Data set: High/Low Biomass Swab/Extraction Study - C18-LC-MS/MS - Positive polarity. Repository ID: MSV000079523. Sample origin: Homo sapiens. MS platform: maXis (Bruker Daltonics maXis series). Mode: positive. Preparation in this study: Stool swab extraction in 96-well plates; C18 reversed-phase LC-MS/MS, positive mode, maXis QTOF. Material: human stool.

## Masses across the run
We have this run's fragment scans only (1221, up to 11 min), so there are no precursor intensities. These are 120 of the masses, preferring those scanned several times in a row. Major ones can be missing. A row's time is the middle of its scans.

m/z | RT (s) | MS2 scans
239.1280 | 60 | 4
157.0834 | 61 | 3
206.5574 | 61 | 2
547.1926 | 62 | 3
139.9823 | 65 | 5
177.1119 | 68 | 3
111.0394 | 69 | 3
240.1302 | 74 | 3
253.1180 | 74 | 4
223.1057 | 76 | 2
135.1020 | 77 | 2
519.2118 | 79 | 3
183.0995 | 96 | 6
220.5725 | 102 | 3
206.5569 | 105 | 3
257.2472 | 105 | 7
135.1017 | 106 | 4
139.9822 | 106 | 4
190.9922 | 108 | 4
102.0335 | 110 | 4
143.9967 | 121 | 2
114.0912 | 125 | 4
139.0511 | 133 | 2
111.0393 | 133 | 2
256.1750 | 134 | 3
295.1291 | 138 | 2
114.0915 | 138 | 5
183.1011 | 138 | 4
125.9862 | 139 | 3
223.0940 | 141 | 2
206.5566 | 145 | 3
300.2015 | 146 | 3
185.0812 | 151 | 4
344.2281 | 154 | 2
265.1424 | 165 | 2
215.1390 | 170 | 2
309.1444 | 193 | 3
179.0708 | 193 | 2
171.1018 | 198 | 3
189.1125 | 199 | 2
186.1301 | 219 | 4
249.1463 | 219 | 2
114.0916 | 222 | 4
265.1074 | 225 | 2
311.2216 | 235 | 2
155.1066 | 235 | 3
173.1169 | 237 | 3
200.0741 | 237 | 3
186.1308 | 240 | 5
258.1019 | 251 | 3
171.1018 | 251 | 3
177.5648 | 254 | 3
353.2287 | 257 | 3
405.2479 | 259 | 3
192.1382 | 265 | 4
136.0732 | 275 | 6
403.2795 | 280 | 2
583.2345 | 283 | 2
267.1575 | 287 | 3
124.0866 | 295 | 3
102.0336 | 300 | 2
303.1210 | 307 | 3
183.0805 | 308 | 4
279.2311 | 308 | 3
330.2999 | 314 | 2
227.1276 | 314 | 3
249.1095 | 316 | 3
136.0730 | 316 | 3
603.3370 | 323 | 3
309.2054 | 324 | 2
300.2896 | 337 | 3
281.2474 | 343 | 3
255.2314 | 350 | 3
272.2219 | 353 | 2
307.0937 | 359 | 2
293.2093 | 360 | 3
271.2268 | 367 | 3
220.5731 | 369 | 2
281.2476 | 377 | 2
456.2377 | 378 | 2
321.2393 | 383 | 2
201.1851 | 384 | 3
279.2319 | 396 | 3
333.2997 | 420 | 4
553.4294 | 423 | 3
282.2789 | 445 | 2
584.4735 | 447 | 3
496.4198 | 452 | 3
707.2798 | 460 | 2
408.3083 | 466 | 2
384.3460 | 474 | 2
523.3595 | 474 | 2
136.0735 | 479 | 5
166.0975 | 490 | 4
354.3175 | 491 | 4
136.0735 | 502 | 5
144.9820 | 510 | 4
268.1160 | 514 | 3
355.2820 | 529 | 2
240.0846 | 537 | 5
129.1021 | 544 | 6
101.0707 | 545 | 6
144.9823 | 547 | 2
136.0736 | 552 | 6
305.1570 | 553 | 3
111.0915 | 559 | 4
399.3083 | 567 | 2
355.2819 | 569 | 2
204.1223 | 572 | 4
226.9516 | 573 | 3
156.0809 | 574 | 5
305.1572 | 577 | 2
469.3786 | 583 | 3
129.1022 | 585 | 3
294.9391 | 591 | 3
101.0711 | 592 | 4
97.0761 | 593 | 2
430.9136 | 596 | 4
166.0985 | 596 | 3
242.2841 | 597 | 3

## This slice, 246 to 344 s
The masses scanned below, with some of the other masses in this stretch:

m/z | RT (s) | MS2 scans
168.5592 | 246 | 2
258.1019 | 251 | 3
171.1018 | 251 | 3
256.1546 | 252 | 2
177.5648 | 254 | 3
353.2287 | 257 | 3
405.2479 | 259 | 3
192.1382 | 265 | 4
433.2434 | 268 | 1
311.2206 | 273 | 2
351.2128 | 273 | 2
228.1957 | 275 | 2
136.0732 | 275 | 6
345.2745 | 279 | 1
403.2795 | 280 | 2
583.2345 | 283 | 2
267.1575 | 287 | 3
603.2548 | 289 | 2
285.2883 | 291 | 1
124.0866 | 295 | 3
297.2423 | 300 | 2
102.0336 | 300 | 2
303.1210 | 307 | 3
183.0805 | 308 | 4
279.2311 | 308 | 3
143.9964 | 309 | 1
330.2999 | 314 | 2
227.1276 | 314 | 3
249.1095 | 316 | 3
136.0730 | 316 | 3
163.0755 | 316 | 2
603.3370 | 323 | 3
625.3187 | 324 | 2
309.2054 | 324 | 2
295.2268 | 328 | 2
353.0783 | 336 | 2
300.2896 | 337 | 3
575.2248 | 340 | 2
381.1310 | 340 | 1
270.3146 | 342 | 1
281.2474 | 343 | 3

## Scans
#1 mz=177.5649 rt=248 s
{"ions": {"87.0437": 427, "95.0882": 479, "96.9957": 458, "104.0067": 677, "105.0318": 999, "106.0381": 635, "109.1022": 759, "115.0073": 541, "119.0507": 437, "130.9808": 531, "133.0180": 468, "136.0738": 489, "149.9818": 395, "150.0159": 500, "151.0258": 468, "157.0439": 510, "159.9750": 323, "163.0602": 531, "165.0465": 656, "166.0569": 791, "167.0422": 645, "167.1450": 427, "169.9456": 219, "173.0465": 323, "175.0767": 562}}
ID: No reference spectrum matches. Formula: undetermined.

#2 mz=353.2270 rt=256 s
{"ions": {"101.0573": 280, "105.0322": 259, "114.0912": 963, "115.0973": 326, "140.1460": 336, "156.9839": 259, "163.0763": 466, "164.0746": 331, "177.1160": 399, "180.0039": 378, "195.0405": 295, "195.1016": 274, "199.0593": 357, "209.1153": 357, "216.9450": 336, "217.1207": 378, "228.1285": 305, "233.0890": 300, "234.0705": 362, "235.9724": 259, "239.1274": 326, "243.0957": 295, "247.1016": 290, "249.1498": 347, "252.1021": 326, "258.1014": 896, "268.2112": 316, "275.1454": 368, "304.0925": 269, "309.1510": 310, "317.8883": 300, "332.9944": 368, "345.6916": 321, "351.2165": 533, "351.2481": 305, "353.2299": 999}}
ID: Best ion formula, uncertain: C18H34NaO5+. Another ion of the same compound would help confirm this. Much of the strong signal is not assigned to this ion.

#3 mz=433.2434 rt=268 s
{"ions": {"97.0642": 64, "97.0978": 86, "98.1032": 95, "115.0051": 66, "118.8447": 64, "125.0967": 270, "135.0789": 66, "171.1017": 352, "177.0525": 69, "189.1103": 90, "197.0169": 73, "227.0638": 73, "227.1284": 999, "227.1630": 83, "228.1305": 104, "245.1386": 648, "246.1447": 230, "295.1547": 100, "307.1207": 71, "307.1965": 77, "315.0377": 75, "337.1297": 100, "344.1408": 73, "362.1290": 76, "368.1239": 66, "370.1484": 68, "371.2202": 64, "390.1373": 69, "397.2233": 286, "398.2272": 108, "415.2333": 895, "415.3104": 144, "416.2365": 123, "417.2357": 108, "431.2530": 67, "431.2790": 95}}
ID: Best ion formula, uncertain: C21H37O9+.
Peak assignments:
  415.2333 C21H35O8+ (H2O lost)
  397.2233 C21H33O7+ (2 H2O lost)
  245.1386 C12H21O5+
  227.1630 C13H23O3+
  227.1284 C12H19O4+
  171.1017 C9H15O3+
  125.0967 C8H13O+
  97.0642 C6H9O+

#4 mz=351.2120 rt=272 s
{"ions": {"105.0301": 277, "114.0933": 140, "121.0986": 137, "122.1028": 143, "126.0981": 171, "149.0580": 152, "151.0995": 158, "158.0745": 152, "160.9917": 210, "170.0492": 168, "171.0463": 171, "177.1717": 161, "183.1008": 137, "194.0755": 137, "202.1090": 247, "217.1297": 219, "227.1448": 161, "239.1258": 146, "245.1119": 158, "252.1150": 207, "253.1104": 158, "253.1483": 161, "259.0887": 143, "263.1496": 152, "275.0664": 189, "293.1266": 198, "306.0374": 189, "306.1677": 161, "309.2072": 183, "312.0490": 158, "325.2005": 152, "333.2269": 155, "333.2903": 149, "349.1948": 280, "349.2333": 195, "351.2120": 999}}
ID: Best ion formula, uncertain: C18H32NaO5+. Another ion of the same compound would help confirm this. Much of the strong signal is not assigned to this ion.

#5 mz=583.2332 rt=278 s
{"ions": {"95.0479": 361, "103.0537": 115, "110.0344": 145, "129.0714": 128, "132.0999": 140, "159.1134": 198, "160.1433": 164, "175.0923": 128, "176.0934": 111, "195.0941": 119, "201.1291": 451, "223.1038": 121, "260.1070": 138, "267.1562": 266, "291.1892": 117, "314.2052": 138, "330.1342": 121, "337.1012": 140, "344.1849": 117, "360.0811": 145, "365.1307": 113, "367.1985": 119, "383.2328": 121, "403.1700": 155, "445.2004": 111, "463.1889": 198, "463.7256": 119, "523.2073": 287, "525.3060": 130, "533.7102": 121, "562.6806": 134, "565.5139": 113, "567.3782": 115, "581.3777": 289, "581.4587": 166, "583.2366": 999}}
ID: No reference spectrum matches. Formula: undetermined. Precursor loses C6H12O6 to 403.1700. Fragments with one fitting formula: 160.1433 C7H18N3O+.

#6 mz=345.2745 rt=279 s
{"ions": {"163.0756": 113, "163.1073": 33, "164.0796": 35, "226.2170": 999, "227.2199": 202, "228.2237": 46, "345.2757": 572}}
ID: Likely CCCCCCCCCCCC(=O)NCCN(CCO)CC(=O)O or a close isomer (C18H36N2O4, [M+H]+). Confidence 0.74.
Peak assignments:
  345.2757 precursor
  226.2170 C14H28NO+
  163.0756 C10H11O2+

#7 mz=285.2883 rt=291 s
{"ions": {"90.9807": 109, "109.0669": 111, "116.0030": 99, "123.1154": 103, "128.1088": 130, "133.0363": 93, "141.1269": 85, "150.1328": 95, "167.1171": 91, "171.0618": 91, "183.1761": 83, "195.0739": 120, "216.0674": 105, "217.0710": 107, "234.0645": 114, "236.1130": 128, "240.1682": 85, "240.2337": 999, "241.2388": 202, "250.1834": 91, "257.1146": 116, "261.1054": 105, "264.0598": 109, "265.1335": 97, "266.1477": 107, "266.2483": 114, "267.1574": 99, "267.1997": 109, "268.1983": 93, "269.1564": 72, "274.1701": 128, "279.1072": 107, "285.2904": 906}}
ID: Best ion formula, uncertain: C17H37N2O+. A better scan would help confirm this.

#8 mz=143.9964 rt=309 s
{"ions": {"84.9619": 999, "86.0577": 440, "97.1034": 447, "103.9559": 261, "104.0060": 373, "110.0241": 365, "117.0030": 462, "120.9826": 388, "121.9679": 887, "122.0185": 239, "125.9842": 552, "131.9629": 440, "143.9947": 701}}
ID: Reads as inorganic or metal-containing ion. A better scan would help confirm this. Confidence 0.64.

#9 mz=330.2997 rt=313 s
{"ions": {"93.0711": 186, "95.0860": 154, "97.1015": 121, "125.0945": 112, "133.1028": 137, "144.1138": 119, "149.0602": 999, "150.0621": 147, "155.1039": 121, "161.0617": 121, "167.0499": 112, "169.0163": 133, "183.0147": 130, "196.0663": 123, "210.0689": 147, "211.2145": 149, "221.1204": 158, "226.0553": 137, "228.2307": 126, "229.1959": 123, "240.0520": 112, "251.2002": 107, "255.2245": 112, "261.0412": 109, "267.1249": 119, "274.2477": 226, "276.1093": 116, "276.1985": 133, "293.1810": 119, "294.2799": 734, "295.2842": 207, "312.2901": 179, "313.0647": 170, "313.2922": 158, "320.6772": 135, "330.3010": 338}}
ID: Best ion formula, uncertain: C19H40NO3+.

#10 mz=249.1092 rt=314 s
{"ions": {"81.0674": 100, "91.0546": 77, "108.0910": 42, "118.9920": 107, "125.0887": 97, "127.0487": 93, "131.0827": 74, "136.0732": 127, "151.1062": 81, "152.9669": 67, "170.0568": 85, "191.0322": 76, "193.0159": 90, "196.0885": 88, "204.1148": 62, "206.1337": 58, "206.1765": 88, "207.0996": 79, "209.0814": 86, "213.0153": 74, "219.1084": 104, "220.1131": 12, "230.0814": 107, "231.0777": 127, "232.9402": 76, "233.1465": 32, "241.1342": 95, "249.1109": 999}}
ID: Best ion formula, uncertain: C12H18NaO4+. A better scan would help confirm this.

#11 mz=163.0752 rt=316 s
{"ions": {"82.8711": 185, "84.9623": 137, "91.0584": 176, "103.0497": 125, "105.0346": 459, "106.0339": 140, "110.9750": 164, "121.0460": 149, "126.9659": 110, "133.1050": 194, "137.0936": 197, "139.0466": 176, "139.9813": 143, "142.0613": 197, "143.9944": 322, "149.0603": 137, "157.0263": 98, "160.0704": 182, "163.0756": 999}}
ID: Best ion formula, uncertain: C10H11O2+. May be an in-source fragment. Much of the strong signal is not assigned to this ion.

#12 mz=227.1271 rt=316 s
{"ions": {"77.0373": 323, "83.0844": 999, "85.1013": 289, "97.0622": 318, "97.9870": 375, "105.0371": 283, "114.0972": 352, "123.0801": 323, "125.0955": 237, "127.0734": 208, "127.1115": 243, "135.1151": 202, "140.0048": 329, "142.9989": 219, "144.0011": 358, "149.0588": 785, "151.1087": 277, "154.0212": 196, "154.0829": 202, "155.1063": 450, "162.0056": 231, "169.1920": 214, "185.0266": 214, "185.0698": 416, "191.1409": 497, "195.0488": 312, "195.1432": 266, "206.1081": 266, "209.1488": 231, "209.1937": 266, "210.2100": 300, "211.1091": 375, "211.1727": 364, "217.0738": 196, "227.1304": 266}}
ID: Best ion formula, uncertain: C12H19O4+. A better scan would help confirm this. Much of the strong signal is not assigned to this ion.

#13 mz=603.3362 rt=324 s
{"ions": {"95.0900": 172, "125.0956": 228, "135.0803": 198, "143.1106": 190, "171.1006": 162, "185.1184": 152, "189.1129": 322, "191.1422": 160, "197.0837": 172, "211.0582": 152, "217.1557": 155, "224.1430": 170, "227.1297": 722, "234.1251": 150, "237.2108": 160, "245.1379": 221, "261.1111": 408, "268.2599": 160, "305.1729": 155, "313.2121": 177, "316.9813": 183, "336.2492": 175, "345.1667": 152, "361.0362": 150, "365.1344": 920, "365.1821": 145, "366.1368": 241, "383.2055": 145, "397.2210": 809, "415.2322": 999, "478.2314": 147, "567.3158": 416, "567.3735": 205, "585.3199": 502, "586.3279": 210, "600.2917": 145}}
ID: Best ion formula, uncertain: C30H51O12+.
Peak assignments:
  567.3158 C30H47O10+ (2 H2O lost)
  415.2322 C21H35O8+
  397.2210 C21H33O7+
  383.2055 C20H31O7+
  365.1821 C16H29O9+
  305.1729 C18H25O4+
  261.1111 C15H17O4+
  245.1379 C12H21O5+
  227.1297 C12H19O4+
  191.1422 C13H19O+
  189.1129 C9H17O4+
  185.1184 C10H17O3+
  171.1006 C9H15O3+
  135.0803 C9H11O+
  125.0956 C8H13O+

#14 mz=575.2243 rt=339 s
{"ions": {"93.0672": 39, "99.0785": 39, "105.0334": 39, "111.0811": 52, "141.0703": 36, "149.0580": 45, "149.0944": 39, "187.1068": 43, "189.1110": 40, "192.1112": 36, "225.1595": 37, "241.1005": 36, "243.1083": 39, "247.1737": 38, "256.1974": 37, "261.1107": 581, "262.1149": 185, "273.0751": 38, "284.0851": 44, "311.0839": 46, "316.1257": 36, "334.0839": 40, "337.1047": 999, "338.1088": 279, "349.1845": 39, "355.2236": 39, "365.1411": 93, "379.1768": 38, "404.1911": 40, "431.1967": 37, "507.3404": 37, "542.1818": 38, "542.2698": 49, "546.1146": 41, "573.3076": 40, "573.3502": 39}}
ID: Best ion formula, uncertain: C31H36NaO9+. Confidence 0.60.
Peak assignments:
  365.1411 C22H21O5+
  149.0580 C7H10NaO2+
  111.0811 C7H11O+

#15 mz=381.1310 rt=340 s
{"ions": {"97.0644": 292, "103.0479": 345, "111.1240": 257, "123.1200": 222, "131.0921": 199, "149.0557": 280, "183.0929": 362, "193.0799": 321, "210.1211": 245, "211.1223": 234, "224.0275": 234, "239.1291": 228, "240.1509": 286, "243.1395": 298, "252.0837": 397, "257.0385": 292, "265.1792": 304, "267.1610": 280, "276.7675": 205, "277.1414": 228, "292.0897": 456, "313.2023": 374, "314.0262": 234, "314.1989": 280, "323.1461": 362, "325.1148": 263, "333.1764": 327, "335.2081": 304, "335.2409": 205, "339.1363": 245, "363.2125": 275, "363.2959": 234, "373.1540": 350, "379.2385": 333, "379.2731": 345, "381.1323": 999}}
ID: Best ion formula, uncertain: C20H22NaO6+. Another ion of the same compound would help confirm this. Much of the strong signal is not assigned to this ion.

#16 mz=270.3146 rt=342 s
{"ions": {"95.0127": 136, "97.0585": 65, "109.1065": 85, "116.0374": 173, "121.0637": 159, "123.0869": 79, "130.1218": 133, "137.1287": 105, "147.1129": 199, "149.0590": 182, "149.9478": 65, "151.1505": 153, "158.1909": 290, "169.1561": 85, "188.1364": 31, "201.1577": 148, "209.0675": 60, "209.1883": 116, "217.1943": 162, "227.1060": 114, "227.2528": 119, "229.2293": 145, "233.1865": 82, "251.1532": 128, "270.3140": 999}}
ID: Best ion formula, uncertain: C18H40N+. A better scan would help confirm this. Much of the strong signal is not assigned to this ion.

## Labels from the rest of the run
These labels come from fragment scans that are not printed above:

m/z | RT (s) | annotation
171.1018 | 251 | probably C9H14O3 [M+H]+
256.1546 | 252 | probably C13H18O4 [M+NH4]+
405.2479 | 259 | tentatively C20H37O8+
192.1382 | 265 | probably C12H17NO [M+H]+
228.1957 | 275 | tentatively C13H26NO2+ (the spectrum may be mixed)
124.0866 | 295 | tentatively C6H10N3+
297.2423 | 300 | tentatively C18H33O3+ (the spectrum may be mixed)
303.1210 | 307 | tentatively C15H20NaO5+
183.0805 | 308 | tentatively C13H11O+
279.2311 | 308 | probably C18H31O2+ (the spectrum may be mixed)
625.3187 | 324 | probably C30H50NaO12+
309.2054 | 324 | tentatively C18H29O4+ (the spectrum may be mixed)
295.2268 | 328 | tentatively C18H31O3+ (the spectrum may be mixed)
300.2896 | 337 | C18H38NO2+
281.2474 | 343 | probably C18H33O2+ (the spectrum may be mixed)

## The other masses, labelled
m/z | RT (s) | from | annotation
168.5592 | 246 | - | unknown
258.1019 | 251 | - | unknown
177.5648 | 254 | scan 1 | unknown
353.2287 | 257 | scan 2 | tentatively C18H34NaO5+ (the spectrum may be mixed)
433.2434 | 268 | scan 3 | tentatively C21H37O9+
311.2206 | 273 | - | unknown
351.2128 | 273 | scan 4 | tentatively C18H32NaO5+ (the spectrum may be mixed)
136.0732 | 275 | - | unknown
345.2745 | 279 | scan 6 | likely CCCCCCCCCCCC(=O)NCCN(CCO)CC(=O)O or an isomer, C18H36N2O4 [M+H]+, usually a lab contaminant
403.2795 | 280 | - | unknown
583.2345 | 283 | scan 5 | unknown
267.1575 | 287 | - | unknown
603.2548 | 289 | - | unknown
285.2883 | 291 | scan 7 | tentatively C17H37N2O+
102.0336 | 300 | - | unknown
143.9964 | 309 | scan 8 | probably an inorganic or metal-containing ion
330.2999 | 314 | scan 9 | tentatively C19H40NO3+
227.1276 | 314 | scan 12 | tentatively C12H19O4+ (the spectrum may be mixed)
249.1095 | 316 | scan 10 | tentatively C12H18NaO4+
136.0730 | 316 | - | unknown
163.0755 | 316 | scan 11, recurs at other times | tentatively C10H11O2+ (the spectrum may be mixed) (perhaps background, or a peak's tail)
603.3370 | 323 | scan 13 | tentatively C30H51O12+
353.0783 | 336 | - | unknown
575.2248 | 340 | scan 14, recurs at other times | tentatively C31H36NaO9+ (perhaps background, or a peak's tail)
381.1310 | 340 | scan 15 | tentatively C20H22NaO6+ (the spectrum may be mixed)
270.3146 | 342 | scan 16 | tentatively C18H40N+ (the spectrum may be mixed)